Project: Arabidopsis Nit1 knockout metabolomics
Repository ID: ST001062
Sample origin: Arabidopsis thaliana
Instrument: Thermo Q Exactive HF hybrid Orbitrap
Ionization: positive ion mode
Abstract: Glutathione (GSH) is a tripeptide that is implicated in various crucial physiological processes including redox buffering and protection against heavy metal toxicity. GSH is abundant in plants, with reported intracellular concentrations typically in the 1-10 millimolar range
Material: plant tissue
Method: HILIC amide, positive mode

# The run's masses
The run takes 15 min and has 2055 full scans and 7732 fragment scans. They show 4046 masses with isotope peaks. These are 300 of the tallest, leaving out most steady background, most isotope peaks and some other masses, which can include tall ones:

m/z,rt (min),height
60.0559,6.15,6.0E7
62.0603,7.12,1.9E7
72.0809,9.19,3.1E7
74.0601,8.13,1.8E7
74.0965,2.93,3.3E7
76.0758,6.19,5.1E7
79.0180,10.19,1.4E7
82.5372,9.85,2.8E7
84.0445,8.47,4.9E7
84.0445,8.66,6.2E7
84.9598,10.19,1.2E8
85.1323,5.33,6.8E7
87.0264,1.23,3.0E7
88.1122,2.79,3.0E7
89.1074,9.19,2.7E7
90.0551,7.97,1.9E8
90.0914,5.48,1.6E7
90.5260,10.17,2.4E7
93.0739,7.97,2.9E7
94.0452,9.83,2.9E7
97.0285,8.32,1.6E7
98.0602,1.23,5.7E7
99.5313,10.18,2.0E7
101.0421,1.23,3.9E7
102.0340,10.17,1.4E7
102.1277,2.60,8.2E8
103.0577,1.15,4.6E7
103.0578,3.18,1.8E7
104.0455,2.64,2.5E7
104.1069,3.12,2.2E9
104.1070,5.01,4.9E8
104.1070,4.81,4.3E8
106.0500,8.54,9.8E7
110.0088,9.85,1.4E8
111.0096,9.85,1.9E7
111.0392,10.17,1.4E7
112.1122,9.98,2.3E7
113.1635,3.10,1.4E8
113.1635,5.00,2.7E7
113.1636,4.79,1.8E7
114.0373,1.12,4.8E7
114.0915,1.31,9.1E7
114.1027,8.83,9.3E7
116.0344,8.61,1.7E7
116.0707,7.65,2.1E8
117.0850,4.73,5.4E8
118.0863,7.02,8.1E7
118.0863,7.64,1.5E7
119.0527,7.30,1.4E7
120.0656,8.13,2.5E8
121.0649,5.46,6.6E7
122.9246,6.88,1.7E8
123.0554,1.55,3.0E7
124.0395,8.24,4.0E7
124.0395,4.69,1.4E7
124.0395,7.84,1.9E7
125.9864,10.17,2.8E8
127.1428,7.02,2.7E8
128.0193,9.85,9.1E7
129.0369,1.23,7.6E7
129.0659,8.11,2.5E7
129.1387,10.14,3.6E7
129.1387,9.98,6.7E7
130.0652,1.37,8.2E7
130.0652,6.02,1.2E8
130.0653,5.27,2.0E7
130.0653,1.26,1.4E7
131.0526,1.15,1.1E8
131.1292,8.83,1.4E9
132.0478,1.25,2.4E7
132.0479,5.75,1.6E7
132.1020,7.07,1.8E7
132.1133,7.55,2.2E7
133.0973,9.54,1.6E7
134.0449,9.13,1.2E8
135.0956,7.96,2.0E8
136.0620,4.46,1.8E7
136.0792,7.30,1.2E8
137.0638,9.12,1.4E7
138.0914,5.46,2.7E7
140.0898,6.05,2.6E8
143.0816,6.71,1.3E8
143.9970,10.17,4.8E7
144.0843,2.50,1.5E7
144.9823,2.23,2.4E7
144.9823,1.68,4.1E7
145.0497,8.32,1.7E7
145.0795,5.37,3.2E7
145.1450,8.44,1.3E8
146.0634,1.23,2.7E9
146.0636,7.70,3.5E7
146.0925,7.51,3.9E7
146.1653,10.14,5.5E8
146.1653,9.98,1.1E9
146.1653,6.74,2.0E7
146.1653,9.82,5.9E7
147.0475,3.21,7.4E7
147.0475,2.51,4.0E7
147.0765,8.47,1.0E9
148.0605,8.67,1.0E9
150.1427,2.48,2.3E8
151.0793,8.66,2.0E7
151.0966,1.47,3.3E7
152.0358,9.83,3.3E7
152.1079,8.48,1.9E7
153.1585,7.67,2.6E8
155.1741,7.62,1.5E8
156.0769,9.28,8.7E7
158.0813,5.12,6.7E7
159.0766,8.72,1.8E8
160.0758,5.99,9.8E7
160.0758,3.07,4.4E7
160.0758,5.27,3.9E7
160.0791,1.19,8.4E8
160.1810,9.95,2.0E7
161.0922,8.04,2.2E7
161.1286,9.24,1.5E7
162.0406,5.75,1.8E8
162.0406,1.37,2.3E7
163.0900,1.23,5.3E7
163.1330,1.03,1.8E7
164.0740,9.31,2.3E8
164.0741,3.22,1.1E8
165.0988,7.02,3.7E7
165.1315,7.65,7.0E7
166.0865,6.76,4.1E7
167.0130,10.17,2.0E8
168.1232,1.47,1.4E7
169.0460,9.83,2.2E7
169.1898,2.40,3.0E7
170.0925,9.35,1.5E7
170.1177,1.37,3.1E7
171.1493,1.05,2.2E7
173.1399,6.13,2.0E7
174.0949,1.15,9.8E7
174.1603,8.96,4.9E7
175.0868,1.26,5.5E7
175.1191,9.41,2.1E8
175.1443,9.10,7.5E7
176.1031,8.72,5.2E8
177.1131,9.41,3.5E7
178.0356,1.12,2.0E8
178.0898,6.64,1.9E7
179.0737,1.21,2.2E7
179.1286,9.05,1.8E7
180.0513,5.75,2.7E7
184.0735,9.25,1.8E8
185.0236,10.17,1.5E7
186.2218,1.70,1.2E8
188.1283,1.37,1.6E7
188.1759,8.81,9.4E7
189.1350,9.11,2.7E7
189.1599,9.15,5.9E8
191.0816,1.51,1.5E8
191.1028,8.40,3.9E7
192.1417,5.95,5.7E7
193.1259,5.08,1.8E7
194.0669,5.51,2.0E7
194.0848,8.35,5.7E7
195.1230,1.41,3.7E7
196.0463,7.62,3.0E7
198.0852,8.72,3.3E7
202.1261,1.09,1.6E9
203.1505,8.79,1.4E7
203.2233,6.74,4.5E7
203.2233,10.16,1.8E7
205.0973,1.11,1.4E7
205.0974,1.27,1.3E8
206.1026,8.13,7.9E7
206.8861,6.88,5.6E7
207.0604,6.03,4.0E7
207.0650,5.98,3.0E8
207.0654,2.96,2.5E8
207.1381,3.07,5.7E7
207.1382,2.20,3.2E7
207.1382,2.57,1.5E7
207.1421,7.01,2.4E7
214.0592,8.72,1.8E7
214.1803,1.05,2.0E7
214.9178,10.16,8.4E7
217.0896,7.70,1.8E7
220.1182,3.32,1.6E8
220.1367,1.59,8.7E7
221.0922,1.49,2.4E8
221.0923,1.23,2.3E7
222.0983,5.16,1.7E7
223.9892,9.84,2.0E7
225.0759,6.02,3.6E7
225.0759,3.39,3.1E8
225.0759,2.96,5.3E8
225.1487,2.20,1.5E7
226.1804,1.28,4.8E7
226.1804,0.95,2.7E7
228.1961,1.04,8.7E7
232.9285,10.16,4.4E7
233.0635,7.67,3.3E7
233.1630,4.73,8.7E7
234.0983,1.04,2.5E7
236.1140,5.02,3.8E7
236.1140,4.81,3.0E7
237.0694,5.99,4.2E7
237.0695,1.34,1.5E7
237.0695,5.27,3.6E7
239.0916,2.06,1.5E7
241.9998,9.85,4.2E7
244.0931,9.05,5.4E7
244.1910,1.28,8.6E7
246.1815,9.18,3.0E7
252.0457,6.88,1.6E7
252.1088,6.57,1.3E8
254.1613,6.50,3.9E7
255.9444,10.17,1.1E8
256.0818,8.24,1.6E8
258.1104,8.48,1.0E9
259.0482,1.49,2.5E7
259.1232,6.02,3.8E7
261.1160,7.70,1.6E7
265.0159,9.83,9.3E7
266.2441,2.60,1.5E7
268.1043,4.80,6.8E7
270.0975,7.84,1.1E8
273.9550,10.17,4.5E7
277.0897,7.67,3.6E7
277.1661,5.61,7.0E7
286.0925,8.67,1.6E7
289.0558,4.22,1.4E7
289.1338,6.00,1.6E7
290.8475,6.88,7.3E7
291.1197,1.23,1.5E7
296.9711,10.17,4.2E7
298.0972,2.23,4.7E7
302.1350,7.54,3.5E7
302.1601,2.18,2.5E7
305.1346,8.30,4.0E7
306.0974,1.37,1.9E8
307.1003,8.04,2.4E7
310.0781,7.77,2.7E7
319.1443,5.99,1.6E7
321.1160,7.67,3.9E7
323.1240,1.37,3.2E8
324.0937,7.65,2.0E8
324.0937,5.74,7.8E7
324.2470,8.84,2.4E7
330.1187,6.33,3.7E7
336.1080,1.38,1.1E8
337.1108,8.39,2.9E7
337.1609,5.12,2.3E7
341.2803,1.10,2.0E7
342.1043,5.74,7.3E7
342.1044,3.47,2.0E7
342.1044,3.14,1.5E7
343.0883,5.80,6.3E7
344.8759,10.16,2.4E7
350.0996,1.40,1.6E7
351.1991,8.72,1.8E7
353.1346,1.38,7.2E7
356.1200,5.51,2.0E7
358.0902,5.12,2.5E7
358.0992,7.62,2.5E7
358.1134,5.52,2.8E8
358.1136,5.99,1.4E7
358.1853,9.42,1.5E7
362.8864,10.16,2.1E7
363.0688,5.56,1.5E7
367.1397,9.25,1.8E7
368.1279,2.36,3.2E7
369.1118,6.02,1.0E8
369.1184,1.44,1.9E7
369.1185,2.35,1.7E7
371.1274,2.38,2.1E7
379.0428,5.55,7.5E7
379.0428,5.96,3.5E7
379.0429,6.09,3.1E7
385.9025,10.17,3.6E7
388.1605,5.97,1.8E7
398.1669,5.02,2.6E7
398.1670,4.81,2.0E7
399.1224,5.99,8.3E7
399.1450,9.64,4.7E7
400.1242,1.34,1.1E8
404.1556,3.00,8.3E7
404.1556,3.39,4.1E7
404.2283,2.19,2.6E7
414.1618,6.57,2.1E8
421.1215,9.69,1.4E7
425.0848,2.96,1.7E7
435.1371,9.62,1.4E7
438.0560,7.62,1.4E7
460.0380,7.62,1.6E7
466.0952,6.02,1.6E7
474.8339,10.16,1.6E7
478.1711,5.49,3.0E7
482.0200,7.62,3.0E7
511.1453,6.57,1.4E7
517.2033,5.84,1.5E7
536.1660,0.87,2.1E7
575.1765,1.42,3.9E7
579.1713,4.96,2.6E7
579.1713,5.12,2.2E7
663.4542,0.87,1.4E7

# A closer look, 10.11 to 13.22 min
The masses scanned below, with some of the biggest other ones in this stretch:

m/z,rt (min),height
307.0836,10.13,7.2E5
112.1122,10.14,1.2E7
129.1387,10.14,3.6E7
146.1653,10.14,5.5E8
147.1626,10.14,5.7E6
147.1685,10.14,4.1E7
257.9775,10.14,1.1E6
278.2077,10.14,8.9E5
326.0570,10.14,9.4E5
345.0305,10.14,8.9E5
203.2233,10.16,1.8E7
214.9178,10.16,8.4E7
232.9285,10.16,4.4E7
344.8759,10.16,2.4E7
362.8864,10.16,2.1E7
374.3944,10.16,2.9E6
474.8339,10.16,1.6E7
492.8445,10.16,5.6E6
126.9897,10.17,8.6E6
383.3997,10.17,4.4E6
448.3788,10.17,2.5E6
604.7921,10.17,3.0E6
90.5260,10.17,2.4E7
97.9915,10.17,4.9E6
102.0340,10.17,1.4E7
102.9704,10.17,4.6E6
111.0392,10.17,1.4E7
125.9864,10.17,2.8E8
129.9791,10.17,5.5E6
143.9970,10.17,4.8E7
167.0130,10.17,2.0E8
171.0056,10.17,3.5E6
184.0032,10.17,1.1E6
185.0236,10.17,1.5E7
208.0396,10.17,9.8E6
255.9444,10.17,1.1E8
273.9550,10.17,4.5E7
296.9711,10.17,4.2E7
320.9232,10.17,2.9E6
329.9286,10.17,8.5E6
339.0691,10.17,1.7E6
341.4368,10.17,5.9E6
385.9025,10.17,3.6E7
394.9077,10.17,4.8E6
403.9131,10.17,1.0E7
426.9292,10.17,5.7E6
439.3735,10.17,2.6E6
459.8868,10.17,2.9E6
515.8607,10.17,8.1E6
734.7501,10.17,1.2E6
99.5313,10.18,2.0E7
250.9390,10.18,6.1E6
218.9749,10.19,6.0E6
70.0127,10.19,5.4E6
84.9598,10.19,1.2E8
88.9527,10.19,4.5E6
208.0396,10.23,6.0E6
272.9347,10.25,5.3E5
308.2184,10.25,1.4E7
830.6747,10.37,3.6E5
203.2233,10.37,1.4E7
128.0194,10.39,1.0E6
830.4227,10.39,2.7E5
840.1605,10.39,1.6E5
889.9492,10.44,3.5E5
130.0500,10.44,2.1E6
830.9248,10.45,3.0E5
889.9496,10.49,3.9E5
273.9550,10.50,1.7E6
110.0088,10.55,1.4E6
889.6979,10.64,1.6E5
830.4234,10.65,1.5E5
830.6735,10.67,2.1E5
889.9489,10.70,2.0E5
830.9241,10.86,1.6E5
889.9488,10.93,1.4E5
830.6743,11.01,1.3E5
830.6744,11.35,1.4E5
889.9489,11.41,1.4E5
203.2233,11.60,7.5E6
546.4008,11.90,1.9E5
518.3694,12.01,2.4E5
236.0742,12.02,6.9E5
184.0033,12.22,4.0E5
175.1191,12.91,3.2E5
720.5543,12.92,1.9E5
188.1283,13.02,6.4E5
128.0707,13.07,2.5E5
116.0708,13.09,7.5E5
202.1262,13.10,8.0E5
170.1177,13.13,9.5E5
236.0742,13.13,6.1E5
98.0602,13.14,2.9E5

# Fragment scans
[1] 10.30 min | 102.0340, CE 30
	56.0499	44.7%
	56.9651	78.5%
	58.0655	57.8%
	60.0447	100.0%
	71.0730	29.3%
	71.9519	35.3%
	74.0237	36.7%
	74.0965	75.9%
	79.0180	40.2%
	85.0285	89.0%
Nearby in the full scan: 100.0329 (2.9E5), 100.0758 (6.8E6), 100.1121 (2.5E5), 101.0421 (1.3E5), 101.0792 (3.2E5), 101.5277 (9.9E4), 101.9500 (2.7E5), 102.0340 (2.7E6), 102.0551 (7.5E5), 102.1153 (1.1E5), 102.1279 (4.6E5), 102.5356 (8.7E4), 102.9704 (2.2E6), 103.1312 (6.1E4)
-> No confident match or formula.

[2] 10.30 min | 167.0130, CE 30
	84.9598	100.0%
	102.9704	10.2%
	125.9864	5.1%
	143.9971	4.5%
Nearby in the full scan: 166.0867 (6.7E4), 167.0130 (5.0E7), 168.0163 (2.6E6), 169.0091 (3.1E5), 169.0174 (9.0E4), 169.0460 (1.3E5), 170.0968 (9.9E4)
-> Likely inorganic or metal-containing ion. (p = 0.80)

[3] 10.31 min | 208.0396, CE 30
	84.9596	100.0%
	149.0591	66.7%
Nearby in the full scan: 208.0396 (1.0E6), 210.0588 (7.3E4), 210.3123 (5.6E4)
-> Likely inorganic or metal-containing ion. A better scan would help confirm this. (p = 0.78)

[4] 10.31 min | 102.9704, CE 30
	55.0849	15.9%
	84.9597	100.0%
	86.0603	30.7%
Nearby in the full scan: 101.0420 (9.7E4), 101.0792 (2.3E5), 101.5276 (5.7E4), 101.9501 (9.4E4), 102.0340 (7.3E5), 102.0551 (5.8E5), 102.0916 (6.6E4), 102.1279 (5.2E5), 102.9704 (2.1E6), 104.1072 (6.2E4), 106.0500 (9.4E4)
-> Likely inorganic or metal-containing ion. A better scan would help confirm this. (p = 0.78)

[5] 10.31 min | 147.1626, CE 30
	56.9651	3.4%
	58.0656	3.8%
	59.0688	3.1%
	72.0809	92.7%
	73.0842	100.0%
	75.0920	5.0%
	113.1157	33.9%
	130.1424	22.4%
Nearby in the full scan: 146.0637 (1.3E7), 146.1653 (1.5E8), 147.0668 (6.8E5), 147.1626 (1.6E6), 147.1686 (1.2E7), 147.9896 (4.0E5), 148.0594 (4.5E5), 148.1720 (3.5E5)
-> Fragments with one fitting formula: 75.0920 C3H11N2+. The spectrum may be mixed.

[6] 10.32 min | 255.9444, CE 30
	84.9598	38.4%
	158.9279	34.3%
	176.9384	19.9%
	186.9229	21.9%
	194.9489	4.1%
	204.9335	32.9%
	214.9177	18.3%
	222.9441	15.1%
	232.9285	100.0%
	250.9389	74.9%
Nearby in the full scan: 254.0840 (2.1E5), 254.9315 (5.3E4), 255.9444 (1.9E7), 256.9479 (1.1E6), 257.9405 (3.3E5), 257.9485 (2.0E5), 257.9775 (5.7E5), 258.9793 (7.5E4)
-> Likely inorganic or metal-containing ion. (p = 0.80)

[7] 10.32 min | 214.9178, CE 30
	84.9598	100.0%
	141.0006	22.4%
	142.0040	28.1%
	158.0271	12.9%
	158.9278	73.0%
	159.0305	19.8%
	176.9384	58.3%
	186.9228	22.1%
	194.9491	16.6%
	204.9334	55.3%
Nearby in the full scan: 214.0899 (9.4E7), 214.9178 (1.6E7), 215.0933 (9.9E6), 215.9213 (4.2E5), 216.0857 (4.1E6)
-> Likely inorganic or metal-containing ion. (p = 0.80)

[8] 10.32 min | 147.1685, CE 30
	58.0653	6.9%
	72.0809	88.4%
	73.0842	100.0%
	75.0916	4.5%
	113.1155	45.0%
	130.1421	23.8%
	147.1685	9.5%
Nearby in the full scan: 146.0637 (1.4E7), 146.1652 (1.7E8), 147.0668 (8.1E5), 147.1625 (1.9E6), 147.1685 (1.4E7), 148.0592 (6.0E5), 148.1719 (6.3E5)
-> The ion is C7H20N3+. The selected precursor is its M+1 isotope peak.

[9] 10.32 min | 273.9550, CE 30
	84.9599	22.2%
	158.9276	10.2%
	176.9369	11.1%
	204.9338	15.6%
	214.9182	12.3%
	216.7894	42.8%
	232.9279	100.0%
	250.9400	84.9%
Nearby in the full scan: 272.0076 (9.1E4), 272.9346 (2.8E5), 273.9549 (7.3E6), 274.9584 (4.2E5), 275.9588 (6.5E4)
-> Likely inorganic or metal-containing ion. (p = 0.80)

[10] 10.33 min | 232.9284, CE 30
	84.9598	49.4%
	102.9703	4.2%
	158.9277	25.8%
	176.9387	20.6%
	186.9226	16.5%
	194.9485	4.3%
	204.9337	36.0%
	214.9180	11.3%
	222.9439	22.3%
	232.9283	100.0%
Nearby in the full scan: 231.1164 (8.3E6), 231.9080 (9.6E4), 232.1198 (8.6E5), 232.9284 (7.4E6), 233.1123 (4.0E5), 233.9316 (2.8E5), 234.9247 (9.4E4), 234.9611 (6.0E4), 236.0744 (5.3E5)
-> Likely inorganic or metal-containing ion. (p = 0.80)

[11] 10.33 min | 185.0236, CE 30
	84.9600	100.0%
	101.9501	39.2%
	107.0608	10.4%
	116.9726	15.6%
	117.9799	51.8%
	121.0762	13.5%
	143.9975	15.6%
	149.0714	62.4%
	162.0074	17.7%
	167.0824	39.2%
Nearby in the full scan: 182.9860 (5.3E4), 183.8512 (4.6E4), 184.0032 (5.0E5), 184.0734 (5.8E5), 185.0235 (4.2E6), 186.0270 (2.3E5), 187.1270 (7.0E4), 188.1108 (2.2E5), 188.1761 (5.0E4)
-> Likely inorganic or metal-containing ion. (p = 0.80)

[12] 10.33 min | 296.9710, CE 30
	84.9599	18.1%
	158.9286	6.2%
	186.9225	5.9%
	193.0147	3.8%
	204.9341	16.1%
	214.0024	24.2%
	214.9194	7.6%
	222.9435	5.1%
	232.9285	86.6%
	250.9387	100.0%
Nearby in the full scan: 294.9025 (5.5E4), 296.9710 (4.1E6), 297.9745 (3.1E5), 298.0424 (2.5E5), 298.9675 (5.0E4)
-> Likely inorganic or metal-containing ion. (p = 0.80)

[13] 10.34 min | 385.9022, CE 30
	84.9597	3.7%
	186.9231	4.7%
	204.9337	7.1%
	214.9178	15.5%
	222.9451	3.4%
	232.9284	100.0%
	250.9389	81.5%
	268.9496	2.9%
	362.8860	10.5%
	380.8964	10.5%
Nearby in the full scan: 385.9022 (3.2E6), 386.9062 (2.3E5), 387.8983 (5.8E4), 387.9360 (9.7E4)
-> Likely inorganic or metal-containing ion. (p = 0.80)

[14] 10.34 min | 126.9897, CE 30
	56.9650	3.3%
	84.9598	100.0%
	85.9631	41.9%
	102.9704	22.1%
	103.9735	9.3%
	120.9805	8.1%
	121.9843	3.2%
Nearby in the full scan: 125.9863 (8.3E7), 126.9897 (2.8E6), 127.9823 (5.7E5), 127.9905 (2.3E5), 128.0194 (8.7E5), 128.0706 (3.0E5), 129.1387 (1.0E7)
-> Likely inorganic or metal-containing ion. (p = 0.80)

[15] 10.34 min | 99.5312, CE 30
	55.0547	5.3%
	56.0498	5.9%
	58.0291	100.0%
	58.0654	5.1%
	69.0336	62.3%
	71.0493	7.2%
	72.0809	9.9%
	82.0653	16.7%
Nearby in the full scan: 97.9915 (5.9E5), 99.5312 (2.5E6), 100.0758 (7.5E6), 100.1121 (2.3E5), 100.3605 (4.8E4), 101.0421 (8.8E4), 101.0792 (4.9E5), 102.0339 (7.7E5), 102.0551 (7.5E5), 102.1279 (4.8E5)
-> No annotation.

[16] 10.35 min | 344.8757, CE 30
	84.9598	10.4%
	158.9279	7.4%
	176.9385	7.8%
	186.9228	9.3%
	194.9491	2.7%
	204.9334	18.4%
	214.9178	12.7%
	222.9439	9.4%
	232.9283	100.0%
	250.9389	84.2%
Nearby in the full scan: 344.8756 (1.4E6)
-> Likely inorganic or metal-containing ion. (p = 0.80)

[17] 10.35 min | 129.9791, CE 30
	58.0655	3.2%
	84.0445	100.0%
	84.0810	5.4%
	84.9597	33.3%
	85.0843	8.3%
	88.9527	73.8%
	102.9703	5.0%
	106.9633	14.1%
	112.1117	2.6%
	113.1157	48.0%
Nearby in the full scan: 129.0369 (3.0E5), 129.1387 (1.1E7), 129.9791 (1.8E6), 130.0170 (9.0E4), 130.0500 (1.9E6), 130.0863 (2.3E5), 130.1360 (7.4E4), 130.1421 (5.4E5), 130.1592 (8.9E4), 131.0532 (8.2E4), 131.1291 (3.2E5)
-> No confident match or formula. The spectrum may be mixed.

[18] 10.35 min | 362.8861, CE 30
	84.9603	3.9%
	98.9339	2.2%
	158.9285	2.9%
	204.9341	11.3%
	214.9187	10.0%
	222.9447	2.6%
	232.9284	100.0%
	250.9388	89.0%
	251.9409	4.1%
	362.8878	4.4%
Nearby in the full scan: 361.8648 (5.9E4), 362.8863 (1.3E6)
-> Likely inorganic or metal-containing ion. (p = 0.80)

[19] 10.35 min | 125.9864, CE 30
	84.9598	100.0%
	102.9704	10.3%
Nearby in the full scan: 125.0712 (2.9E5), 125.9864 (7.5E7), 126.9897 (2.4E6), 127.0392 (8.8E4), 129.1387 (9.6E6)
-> Likely calcium adduct ion: CaC3H4NO2+. (p = 0.65)

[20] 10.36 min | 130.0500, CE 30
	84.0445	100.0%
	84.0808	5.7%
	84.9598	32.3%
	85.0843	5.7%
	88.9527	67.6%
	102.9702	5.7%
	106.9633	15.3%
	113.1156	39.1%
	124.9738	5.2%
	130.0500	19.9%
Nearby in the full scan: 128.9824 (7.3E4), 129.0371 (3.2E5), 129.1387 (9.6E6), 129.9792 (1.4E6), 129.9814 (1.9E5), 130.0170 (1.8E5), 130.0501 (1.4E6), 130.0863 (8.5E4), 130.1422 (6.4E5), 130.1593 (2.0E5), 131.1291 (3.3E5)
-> C5H8NO3+; most likely C5H7NO3 as [M+H]+. No structure assigned. Much of the strong signal is not assigned to this ion. The spectrum may be mixed.

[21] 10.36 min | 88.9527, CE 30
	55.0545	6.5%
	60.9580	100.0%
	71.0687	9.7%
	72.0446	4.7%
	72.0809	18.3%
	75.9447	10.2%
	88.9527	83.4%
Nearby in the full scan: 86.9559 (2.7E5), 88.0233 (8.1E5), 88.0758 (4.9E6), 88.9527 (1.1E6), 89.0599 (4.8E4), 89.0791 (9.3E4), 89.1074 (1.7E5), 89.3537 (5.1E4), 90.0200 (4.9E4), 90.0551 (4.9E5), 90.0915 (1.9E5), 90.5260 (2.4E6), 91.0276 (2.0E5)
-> Likely inorganic or metal-containing ion. (p = 0.80)

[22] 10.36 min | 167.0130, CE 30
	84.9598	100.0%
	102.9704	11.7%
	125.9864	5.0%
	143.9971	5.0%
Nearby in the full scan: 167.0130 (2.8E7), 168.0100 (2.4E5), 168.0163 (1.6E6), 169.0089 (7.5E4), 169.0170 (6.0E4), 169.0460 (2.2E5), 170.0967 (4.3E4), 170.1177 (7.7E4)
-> Likely inorganic or metal-containing ion. (p = 0.80)

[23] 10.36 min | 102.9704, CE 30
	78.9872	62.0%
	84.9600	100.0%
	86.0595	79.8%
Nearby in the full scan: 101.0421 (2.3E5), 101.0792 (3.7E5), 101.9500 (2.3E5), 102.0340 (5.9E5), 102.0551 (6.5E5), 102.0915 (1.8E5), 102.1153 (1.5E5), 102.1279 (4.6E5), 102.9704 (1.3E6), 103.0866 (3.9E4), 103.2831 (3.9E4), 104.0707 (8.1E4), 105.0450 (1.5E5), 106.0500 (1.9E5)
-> Likely inorganic or metal-containing ion. A better scan would help confirm this. (p = 0.78)

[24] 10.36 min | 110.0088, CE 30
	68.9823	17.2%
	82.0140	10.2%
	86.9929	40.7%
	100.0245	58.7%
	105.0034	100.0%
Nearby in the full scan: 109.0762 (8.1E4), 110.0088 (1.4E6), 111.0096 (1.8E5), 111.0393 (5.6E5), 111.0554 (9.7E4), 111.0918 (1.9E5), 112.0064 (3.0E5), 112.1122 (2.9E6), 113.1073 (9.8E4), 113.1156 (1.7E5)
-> Likely magnesium adduct ion: MgC3H4NO2+. (p = 0.97)

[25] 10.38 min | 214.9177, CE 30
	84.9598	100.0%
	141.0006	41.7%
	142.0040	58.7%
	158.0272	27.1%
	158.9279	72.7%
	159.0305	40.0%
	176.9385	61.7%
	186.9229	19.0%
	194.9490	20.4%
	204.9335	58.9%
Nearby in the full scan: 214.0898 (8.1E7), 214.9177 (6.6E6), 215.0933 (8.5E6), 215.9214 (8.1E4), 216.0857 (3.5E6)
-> Likely inorganic or metal-containing ion. (p = 0.80) The spectrum may be mixed.

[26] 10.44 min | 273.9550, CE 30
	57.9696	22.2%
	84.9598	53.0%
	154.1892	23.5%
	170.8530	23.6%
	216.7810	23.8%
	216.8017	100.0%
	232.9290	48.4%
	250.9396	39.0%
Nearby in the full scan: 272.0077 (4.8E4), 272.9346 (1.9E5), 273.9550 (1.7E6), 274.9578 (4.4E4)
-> Likely inorganic or metal-containing ion. (p = 0.80)

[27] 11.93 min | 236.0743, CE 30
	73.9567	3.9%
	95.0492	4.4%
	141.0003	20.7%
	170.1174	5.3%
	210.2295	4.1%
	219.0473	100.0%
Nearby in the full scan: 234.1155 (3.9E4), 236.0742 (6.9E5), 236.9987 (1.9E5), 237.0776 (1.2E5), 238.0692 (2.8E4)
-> Likely Diphenylsulfone, O=S(=O)(c1ccccc1)c1ccccc1 or a close isomer (C12H10O2S, [M+NH4]+). (p = 0.79).
Candidates for C12H10O2S [M+NH4]+, with the chance of each:
  Diphenylsulfone, O=S(=O)(c1ccccc1)c1ccccc1 (0.41)
  none of these (0.59)
Peak assignments:
  m/z 95.0492 C6H7O+
  m/z 141.0003 C6H5O2S+ loss of C6H9N
  m/z 219.0473 C12H11O2S+ loss of NH3

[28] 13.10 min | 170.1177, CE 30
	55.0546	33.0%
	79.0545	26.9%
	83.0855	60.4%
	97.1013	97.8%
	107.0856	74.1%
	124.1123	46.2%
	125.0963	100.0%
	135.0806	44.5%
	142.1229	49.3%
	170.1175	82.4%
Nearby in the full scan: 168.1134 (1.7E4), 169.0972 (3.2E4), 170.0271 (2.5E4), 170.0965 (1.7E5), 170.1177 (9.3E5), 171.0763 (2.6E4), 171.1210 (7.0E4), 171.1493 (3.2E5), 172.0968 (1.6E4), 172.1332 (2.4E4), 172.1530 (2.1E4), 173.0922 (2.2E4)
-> The ion is C9H16NO2+. (p = 1.00).
Peak assignments:
  m/z 55.0546 C4H7+
  m/z 79.0545 C6H7+ loss of C3H9NO2
  m/z 83.0855 C6H11+ loss of C3H5NO2
  m/z 97.1013 C7H13+ loss of C2H3NO2
  m/z 107.0856 C8H11+ loss of CH5NO2
  m/z 124.1123 C8H14N+ loss of CH2O2
  m/z 125.0963 C8H13O+ loss of CH3NO
  m/z 135.0806 C9H11O+ loss of H2O + NH3
  m/z 142.1229 C8H16NO+ loss of CO
  m/z 170.1175 precursor

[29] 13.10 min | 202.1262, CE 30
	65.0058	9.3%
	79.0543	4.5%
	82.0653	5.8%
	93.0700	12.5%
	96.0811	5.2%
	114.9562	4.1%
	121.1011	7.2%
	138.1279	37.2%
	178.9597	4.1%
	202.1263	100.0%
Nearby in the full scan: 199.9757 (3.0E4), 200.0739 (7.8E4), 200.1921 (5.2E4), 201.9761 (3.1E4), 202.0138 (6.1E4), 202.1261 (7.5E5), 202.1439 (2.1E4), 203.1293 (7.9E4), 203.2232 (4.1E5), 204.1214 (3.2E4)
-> [M+H]+ of C10H19NOS. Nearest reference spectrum 9-methanesulfinylnonanenitrile, C(CCCCCCCC#N)S(C)=O; the fit is partial, so an isomer is as likely.
Peak assignments:
  m/z 79.0543 C6H7+
  m/z 82.0653 C5H8N+
  m/z 93.0700 C7H9+
  m/z 96.0811 C6H10N+
  m/z 121.1011 C9H13+
  m/z 138.1279 C9H16N+ loss of CH4OS
  m/z 202.1263 precursor

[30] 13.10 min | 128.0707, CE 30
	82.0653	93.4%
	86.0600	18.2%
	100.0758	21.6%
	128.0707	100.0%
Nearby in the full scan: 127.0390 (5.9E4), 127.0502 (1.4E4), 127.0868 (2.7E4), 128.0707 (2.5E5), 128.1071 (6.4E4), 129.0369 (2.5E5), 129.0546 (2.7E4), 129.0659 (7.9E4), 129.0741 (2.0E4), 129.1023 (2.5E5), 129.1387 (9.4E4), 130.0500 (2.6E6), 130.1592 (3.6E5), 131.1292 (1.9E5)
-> The ion is C6H10NO2+. (p = 0.99). Likely class: Carboxylic acids and derivatives.
Candidates for C6H9NO2 [M+H]+, with the chance of each:
  N-(1-acetylcyclopropyl)formamide, CC(=O)C1(NC=O)CC1 (0.14)
  none of these (0.86)
Peak assignments:
  m/z 82.0653 C5H8N+ loss of CH2O2
  m/z 86.0600 C4H8NO+ loss of C2H2O
  m/z 100.0758 C5H10NO+ loss of CO
  m/z 128.0707 precursor

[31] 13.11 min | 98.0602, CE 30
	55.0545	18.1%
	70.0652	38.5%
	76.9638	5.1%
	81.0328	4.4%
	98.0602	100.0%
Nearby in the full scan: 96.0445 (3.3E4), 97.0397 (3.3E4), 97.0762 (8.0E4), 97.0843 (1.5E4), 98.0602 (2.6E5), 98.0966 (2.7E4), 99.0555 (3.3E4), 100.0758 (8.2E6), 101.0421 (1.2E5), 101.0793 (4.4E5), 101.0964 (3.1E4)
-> The ion is C5H8NO+. Possibly formed in the source. (p = 1.00).
Peak assignments:
  m/z 55.0545 C4H7+ loss of HNCO
  m/z 70.0652 C4H8N+ loss of CO
  m/z 81.0328 C5H5O+ loss of NH3
  m/z 98.0602 precursor

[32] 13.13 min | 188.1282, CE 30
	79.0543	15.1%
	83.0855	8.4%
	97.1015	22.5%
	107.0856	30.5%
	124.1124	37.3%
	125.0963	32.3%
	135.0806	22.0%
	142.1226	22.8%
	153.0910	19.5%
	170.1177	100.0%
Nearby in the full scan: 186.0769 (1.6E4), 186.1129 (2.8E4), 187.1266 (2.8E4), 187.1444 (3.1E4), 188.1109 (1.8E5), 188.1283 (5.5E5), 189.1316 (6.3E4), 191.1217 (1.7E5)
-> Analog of Azelaic acid (O=C(O)CCCCCCCC(=O)O); mass difference -0.9840, +HN -O. Likely C9H17NO3, observed as [M+H]+. The scaffold is a hypothesis.
Peak assignments:
  m/z 79.0543 C6H7+
  m/z 83.0855 C6H11+
  m/z 97.1015 C7H13+ loss of C2H5NO3
  m/z 107.0856 C8H11+
  m/z 124.1124 C8H14N+ loss of CH2O2 + H2O
  m/z 125.0963 C8H13O+ loss of CH5NO2
  m/z 135.0806 C9H11O+ loss of 2 H2O + NH3
  m/z 142.1226 C8H16NO+ loss of CH2O2
  m/z 153.0910 C9H13O2+ loss of H2O + NH3
  m/z 170.1177 C9H16NO2+ loss of H2O

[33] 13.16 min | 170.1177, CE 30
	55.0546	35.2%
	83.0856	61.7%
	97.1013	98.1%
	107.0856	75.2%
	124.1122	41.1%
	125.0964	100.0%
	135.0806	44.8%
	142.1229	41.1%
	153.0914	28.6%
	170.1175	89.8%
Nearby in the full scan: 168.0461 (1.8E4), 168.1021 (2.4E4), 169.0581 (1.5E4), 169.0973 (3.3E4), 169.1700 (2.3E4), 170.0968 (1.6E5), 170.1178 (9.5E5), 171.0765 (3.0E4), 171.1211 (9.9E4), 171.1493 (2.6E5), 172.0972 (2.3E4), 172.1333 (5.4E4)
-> The ion is C9H16NO2+. (p = 1.00).
Peak assignments:
  m/z 55.0546 C4H7+
  m/z 83.0856 C6H11+ loss of C3H5NO2
  m/z 97.1013 C7H13+ loss of C2H3NO2
  m/z 107.0856 C8H11+ loss of CH5NO2
  m/z 124.1122 C8H14N+ loss of CH2O2
  m/z 125.0964 C8H13O+ loss of CH3NO
  m/z 135.0806 C9H11O+ loss of H2O + NH3
  m/z 142.1229 C8H16NO+ loss of CO
  m/z 153.0914 C9H13O2+ loss of NH3
  m/z 170.1175 precursor

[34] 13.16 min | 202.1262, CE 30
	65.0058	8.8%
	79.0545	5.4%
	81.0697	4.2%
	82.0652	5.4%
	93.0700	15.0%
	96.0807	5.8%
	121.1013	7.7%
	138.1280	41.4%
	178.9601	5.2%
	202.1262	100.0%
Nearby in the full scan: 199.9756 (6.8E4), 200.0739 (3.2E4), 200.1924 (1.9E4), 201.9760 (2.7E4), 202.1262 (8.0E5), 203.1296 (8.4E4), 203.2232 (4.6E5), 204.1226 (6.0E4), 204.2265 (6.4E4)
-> Level 3: C10H19NOS | [M+H]+ | 9-methanesulfinylnonanenitrile or isomer | CS(=O)CCCCCCCCC#N.
Peak assignments:
  m/z 79.0545 C6H7+
  m/z 81.0697 C6H9+
  m/z 82.0652 C5H8N+
  m/z 93.0700 C7H9+
  m/z 96.0807 C6H10N+
  m/z 121.1013 C9H13+
  m/z 138.1280 C9H16N+ loss of CH4OS
  m/z 202.1262 precursor

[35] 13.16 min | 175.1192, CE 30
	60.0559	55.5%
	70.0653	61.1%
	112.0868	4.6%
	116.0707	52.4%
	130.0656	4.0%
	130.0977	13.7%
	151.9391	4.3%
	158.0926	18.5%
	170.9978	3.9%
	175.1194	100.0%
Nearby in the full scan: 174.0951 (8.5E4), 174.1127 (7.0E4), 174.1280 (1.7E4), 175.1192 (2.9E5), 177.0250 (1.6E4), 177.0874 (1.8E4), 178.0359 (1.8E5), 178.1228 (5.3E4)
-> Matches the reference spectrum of Arginine. Formula C6H14N4O2, ion [M+H]+, structure C(N)(N)=NCCCC(N)C(=O)O.
Peak assignments:
  m/z 70.0653 C4H8N+
  m/z 116.0707 C5H10NO2+ (piece *CCCC(N)C(=O)O)
  m/z 130.0977 C5H12N3O+ loss of CH3NO
  m/z 158.0926 C6H12N3O2+ loss of NH3
  m/z 175.1194 precursor

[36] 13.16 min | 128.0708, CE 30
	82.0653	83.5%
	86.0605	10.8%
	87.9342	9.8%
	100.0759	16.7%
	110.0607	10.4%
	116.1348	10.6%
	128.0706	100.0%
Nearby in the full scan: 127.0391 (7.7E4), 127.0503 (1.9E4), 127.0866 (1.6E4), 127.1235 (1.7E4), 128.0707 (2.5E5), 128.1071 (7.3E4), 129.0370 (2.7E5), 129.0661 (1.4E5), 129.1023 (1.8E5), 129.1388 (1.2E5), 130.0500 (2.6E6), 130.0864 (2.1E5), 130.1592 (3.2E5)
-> The ion is C6H10NO2+. (p = 1.00).
Peak assignments:
  m/z 82.0653 C5H8N+ loss of CH2O2
  m/z 86.0605 C4H8NO+ loss of C2H2O
  m/z 100.0759 C5H10NO+ loss of CO
  m/z 110.0607 C6H8NO+ loss of H2O
  m/z 128.0706 precursor

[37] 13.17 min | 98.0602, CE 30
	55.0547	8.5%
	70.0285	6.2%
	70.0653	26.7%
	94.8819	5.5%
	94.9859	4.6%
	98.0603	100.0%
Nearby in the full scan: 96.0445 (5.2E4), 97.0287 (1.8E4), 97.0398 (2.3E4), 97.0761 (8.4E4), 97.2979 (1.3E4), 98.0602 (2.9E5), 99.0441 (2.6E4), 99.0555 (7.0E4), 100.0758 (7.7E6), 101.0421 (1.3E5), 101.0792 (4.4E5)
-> The ion is C5H8NO+. Possibly formed in the source. (p = 0.98).
Peak assignments:
  m/z 55.0547 C4H7+ loss of HNCO
  m/z 70.0285 C3H4NO+ loss of C2H4
  m/z 70.0653 C4H8N+ loss of CO
  m/z 98.0603 precursor

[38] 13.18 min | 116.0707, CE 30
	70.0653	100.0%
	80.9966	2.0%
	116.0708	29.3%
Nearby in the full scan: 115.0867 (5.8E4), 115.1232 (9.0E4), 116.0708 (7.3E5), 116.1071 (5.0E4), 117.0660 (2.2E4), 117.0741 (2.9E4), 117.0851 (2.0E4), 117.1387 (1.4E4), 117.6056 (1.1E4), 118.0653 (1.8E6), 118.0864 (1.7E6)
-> The ion is C5H10NO2+. Possibly formed in the source. (p = 1.00).
Peak assignments:
  m/z 70.0653 C4H8N+ loss of CH2O2
  m/z 116.0708 precursor

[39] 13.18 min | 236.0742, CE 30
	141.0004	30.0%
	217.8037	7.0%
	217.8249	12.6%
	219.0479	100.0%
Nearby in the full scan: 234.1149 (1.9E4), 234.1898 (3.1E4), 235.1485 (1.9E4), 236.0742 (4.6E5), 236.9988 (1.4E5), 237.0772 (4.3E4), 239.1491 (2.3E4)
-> The ion is C12H14NO2S+. (p = 0.92).
Peak assignments:
  m/z 141.0004 C6H5O2S+ loss of C6H9N
  m/z 219.0479 C12H11O2S+ loss of NH3

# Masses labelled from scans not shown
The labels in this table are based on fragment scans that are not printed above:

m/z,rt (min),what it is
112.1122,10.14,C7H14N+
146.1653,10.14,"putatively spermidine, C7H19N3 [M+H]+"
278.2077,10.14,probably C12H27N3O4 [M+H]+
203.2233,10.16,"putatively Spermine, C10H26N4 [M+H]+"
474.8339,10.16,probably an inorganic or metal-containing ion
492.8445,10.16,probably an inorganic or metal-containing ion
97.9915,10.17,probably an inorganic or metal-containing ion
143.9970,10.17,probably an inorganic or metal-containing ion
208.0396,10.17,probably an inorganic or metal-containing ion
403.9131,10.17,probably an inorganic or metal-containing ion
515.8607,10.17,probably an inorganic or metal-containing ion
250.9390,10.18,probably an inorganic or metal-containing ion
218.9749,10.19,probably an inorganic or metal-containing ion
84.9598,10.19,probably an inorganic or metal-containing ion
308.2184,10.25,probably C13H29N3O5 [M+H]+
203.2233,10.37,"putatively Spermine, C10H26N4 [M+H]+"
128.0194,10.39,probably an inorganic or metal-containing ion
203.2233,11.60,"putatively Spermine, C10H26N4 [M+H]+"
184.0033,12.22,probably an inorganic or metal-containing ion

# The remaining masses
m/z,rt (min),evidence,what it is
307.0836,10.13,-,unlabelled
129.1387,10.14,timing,probably [M+H-NH3]+ of the molecule that gives 146.1653 (putatively spermidine)
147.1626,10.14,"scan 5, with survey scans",probably an isotope peak of 146.1653
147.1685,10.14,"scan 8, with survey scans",probably an isotope peak of 146.1653
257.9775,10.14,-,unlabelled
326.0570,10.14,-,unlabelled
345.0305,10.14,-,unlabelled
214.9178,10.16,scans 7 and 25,probably an inorganic or metal-containing ion
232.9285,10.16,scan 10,probably an inorganic or metal-containing ion
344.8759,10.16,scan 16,probably an inorganic or metal-containing ion
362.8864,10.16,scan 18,probably an inorganic or metal-containing ion
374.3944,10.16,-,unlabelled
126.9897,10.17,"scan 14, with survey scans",probably an isotope peak of 125.9864
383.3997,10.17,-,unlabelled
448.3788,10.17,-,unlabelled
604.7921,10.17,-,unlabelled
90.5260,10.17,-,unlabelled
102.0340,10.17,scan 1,unlabelled
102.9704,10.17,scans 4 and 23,probably an inorganic or metal-containing ion
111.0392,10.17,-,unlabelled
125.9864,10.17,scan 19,probably a calcium adduct ion
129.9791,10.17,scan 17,unlabelled
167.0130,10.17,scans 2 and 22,probably an inorganic or metal-containing ion
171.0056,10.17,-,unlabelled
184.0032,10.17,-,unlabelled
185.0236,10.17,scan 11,probably an inorganic or metal-containing ion
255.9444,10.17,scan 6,probably an inorganic or metal-containing ion
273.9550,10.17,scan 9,probably an inorganic or metal-containing ion
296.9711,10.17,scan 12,probably an inorganic or metal-containing ion
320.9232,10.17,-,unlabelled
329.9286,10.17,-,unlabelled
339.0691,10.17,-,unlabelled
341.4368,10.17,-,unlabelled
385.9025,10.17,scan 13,probably an inorganic or metal-containing ion
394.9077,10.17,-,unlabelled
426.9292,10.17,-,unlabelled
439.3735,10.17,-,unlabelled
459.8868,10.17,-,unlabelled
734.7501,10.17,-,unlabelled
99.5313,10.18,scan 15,unlabelled
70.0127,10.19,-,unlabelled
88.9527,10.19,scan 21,probably an inorganic or metal-containing ion
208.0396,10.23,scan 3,probably an inorganic or metal-containing ion
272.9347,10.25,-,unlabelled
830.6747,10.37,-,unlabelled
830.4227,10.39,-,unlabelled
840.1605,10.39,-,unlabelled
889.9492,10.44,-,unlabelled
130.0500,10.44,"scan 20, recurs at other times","probably C5H7NO3 [M+H]+ (the spectrum may be mixed) (perhaps background, or a peak's tail)"
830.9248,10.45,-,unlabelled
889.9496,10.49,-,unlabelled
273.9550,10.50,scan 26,probably an inorganic or metal-containing ion
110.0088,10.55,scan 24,probably a magnesium adduct ion
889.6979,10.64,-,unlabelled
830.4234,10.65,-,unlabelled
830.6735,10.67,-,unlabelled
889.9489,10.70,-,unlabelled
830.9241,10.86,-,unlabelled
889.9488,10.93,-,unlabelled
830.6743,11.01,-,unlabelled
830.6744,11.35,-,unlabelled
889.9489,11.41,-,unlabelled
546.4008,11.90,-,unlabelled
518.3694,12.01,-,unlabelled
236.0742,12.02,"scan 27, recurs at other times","likely Diphenylsulfone or an isomer, C12H10O2S [M+NH4]+, usually a lab contaminant (perhaps background, or a peak's tail)"
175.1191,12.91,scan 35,"putatively Arginine, C6H14N4O2 [M+H]+"
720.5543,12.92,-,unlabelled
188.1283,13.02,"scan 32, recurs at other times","probably C9H17NO3 [M+H]+ (perhaps background, or a peak's tail)"
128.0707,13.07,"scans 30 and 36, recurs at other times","C6H10NO2+ (perhaps background, or a peak's tail)"
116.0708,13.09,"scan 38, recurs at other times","C5H10NO2+ (perhaps background, or a peak's tail)"
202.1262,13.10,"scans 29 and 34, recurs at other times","tentatively 9-methanesulfinylnonanenitrile or an isomer, C10H19NOS [M+H]+ (perhaps background, or a peak's tail)"
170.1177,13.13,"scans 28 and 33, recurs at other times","C9H16NO2+ (perhaps background, or a peak's tail)"
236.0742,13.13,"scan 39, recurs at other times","C12H14NO2S+ (perhaps background, or a peak's tail)"
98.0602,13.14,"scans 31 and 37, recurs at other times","C5H8NO+ (perhaps background, or a peak's tail)"

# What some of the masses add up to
- At 10.14 min, 2 masses probably come from one molecule, putatively spermidine (C7H19N3): 146.1653 [M+H]+ and 129.1387 [M+H-NH3]+.